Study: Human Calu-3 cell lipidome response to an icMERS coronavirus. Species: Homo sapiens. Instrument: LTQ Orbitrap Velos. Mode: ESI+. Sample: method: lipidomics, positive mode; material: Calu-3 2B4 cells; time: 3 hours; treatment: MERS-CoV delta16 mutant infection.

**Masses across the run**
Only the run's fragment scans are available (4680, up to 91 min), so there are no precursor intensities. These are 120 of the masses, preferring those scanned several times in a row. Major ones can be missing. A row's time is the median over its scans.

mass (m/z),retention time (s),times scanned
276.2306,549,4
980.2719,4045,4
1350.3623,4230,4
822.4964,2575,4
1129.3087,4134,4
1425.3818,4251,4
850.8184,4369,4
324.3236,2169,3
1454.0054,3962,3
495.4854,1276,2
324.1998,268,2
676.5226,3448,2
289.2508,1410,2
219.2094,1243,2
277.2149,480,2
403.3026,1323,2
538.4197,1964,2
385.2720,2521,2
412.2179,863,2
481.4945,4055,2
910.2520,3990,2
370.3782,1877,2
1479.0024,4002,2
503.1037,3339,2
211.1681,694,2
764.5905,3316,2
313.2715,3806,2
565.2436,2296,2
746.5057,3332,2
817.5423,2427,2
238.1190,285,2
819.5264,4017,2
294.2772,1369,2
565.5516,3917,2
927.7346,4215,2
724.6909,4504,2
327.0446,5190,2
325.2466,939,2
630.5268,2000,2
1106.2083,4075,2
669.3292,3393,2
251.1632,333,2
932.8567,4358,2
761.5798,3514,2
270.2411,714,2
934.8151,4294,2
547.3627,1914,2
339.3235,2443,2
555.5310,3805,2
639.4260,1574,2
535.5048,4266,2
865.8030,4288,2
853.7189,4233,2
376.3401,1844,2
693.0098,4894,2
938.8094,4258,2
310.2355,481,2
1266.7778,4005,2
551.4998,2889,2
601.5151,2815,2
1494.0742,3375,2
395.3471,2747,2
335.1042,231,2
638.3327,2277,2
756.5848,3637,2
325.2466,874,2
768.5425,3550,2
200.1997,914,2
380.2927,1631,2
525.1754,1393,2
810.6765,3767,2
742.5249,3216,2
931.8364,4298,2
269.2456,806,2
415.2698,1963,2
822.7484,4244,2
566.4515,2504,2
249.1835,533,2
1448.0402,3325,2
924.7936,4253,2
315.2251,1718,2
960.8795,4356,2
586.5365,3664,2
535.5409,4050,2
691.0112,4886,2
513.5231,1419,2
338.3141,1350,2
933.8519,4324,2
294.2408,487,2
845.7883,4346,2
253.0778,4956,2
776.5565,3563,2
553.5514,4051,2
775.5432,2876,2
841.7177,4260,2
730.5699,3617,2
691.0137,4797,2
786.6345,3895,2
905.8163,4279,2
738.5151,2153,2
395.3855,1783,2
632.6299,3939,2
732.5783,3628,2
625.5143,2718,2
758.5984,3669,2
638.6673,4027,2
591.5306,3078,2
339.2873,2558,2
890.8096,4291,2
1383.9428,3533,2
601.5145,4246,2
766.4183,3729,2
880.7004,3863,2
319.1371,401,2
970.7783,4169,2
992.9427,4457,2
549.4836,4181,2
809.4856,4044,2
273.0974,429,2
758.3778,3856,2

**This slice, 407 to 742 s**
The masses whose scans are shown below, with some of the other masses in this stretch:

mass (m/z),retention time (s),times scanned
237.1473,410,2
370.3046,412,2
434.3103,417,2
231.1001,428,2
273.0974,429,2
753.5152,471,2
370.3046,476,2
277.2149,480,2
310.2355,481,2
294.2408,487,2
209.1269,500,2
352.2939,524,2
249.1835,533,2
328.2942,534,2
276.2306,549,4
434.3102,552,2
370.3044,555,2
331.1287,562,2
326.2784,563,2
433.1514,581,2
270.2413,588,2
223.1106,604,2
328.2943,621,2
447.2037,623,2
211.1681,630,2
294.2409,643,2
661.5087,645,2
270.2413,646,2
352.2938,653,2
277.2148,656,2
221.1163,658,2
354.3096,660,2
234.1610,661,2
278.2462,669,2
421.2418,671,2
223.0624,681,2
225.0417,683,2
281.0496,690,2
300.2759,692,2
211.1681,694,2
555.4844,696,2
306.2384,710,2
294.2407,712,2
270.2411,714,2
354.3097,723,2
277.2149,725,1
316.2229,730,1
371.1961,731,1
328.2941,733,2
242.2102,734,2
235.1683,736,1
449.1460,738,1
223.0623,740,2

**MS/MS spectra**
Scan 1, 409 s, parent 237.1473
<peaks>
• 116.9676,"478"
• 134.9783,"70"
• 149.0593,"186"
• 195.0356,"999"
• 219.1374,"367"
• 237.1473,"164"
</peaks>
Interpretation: Ion C14H21O3+, likely [M+H]+ of C14H20O3; structure open. Some main peaks are unassigned, so the spectrum may be mixed.

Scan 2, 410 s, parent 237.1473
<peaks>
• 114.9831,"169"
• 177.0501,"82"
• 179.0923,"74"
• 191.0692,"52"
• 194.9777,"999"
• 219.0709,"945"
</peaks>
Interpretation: Tentative composition C14H21O3+. A better scan would help confirm this. Some main peaks are unassigned, so the spectrum may be mixed.

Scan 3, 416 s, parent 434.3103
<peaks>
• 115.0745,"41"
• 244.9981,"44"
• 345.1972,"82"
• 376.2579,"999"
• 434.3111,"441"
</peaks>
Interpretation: Tentative composition C23H40N5O3+. A better scan would help confirm this.
Peak assignments: 434.3111 precursor; 376.2579 C21H34N3O3+ (C2H6N2 lost); 115.0745 C6H11O2+

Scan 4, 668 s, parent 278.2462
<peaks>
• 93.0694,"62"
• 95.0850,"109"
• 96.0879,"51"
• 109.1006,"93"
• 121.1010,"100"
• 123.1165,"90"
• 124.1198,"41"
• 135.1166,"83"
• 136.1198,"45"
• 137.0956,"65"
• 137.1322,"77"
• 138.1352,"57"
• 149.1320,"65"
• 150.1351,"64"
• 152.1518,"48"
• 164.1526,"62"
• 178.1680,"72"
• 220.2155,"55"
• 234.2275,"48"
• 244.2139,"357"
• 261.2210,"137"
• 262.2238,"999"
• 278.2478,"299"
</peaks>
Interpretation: Tentative composition C18H32NO+. A better scan would help confirm this. Some main peaks are unassigned, so the spectrum may be mixed.

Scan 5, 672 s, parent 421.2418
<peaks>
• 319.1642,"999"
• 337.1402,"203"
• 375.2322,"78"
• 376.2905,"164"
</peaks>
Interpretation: Tentative composition C21H33N4O5+.
Peak assignments: 319.1642 C17H23N2O4+ (C4H10N2O lost)
Ranked candidates for C21H29N3O5 [M+NH4]+: CC(C)NC(=O)NCC1OC(Cc2cc(COc3ccccc3)on2)CCC1O (0.13); something else (0.87)

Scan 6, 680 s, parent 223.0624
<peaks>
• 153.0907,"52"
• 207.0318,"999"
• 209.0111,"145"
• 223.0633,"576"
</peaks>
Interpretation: Likely siloxane background ion.

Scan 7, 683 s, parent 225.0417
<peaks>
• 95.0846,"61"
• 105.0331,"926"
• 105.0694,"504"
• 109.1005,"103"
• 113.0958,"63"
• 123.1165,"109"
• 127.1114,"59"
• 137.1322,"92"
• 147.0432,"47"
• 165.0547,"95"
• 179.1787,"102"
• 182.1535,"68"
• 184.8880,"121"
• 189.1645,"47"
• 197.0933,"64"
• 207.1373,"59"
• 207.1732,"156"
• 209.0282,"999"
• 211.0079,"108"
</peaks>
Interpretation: Small ions: 105.0694 C8H9+. Formula: undetermined. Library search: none.

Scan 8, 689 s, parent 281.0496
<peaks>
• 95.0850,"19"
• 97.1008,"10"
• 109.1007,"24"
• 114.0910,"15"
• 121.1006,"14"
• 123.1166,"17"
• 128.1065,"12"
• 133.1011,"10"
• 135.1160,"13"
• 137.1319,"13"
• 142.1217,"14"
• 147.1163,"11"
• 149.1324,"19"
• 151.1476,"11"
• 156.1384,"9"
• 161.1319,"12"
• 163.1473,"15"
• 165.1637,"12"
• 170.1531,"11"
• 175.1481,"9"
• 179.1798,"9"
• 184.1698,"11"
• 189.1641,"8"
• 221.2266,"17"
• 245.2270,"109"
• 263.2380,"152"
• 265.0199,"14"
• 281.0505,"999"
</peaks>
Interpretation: Formula: undetermined. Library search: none.

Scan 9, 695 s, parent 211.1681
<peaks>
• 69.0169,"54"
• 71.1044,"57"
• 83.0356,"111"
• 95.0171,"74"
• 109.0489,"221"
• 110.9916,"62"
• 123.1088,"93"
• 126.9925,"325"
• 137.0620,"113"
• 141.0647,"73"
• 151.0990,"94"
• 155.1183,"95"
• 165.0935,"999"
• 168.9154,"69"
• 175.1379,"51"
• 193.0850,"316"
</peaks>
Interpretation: Tentative composition C13H23O2+. A better scan would help confirm this. Some main peaks are unassigned, so the spectrum may be mixed.

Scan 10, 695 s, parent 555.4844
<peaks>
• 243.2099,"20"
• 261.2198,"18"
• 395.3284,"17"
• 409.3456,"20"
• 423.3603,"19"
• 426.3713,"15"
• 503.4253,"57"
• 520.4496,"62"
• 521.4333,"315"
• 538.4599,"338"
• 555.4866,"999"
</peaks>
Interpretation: Tentative composition C36H63N2O2+. A better scan would help confirm this.
Peak assignments: 555.4866 precursor; 538.4599 C36H60NO2+ (NH3 lost); 520.4496 C36H58NO+ (H2O + NH3 lost); 426.3713 C29H48NO+ (C7H15NO lost); 423.3603 C30H47O+ (C6H16N2O lost); 409.3456 C29H45O+ (C7H18N2O lost); 395.3284 C28H43O+ (C8H20N2O lost); 261.2198 C18H29O+; 243.2099 C18H27+

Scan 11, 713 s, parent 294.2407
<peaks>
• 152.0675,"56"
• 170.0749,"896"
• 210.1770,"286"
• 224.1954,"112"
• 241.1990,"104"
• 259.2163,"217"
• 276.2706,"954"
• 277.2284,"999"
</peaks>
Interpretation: Tentative composition C18H32NO2+. A better scan would help confirm this. Some main peaks are unassigned, so the spectrum may be mixed.

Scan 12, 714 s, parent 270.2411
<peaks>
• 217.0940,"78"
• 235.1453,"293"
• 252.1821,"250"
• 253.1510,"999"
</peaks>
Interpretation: Tentative composition C16H32NO2+. A better scan would help confirm this. Some main peaks are unassigned, so the spectrum may be mixed.

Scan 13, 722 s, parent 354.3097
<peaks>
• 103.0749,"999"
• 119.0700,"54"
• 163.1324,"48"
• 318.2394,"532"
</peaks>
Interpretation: Likely siloxane background ion. A better scan would help confirm this.

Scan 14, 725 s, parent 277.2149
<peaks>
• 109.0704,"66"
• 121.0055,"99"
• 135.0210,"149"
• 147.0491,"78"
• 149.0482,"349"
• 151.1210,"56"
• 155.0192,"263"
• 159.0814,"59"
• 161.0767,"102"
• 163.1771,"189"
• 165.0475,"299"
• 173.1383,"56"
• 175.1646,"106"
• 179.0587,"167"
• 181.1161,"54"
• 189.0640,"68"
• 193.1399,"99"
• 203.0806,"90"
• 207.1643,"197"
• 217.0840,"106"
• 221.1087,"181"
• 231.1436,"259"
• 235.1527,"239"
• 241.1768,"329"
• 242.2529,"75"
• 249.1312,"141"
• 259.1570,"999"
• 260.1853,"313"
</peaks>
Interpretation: Composition C18H29O2+; not identified further. A better scan would help confirm this. Some main peaks are unassigned, so the spectrum may be mixed.

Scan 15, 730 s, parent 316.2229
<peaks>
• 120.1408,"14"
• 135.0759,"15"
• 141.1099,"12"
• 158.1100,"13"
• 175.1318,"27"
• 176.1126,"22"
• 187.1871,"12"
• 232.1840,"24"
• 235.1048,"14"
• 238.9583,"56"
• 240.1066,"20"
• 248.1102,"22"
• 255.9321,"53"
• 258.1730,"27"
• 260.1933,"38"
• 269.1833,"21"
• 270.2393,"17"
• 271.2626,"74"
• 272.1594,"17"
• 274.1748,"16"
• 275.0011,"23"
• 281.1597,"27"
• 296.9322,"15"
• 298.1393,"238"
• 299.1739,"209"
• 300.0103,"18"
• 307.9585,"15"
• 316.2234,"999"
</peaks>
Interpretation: Tentative composition C18H31NNaO2+. This ion alone may not settle the call.

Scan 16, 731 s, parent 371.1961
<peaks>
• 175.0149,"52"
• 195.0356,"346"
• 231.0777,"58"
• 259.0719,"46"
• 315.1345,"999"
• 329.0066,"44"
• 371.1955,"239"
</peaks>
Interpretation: Mass differences fit C4H8 to 315.1345. Formula candidates: C19H32O5P+ 0.19. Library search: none.

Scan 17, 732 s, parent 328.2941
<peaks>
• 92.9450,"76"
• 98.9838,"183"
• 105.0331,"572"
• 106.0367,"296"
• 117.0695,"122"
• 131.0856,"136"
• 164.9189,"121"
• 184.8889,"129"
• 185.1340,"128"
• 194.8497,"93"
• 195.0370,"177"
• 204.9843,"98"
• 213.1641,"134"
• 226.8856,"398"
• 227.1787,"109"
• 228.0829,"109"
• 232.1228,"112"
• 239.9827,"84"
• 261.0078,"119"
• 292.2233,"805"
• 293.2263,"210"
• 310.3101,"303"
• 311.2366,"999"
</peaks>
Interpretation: Tentative composition C18H38N3O2+. A better scan would help confirm this.

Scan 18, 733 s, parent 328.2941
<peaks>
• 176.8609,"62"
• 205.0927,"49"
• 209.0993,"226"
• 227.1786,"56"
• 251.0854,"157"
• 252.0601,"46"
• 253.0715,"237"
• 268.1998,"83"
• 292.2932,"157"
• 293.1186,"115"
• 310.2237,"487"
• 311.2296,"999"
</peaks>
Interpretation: Tentative composition C18H38N3O2+. A better scan would help confirm this. Some main peaks are unassigned, so the spectrum may be mixed.

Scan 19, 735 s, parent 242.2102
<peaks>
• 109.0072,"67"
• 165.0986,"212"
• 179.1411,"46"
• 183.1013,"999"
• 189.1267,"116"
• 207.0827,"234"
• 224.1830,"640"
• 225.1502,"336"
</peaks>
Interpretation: Composition C14H28NO2+; not identified further. A better scan would help confirm this. Some main peaks are unassigned, so the spectrum may be mixed.

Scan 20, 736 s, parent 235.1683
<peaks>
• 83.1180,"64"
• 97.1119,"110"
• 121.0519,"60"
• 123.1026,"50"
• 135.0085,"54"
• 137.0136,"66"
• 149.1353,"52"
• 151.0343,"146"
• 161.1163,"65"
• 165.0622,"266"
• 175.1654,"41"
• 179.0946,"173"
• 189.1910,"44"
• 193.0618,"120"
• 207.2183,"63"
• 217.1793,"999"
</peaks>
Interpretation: Tentative composition C15H23O2+. A better scan would help confirm this. Some main peaks are unassigned, so the spectrum may be mixed.

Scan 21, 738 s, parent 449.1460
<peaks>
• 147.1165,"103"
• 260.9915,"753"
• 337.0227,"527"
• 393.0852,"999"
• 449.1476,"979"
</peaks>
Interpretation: Mass differences fit C4H8 to 393.0852. Small ions: 147.1165 C11H15+. Formula candidates: C19H31O8P2+ 0.46; C24H27NaO5P+ 0.10. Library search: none.

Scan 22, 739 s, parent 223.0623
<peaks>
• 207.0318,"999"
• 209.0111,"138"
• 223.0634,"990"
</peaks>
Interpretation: Likely siloxane background ion.

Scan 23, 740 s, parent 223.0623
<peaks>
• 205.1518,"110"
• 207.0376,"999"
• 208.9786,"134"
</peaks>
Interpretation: Likely siloxane background ion. A better scan would help confirm this.

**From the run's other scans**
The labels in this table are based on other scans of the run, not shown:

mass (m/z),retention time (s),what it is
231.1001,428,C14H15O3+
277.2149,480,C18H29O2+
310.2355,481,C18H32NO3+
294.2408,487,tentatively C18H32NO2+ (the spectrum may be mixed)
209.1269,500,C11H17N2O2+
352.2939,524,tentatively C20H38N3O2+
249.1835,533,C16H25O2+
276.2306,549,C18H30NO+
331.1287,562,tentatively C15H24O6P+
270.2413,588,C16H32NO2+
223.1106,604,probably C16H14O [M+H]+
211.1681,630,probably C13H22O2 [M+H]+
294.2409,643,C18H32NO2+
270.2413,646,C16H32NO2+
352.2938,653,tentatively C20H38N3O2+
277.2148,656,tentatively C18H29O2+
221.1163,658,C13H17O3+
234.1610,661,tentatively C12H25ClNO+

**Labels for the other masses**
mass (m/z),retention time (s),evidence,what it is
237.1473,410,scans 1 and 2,probably C14H20O3 [M+H]+ (the spectrum may be mixed)
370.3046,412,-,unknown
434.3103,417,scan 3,tentatively C23H40N5O3+
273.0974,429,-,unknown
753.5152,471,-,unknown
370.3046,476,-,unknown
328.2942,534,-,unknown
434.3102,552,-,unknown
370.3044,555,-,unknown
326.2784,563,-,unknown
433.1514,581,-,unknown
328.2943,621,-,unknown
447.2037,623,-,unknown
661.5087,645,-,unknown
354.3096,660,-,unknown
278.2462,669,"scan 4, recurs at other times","tentatively C18H32NO+ (the spectrum may be mixed) (perhaps background, or a peak's tail)"
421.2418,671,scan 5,tentatively C21H33N4O5+
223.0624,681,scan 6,probably a siloxane background ion
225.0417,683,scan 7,unknown
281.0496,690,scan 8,unknown
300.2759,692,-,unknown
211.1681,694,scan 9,tentatively C13H23O2+ (the spectrum may be mixed)
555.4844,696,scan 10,tentatively C36H63N2O2+
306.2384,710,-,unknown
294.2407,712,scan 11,tentatively C18H32NO2+ (the spectrum may be mixed)
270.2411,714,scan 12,tentatively C16H32NO2+ (the spectrum may be mixed)
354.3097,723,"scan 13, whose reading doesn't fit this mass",unknown
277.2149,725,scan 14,probably C18H29O2+ (the spectrum may be mixed)
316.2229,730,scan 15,tentatively C18H31NNaO2+
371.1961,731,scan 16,unknown
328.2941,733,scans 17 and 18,tentatively C18H38N3O2+
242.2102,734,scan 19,probably C14H28NO2+ (the spectrum may be mixed)
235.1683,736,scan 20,tentatively C15H23O2+ (the spectrum may be mixed)
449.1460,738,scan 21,unknown
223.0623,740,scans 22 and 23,probably a siloxane background ion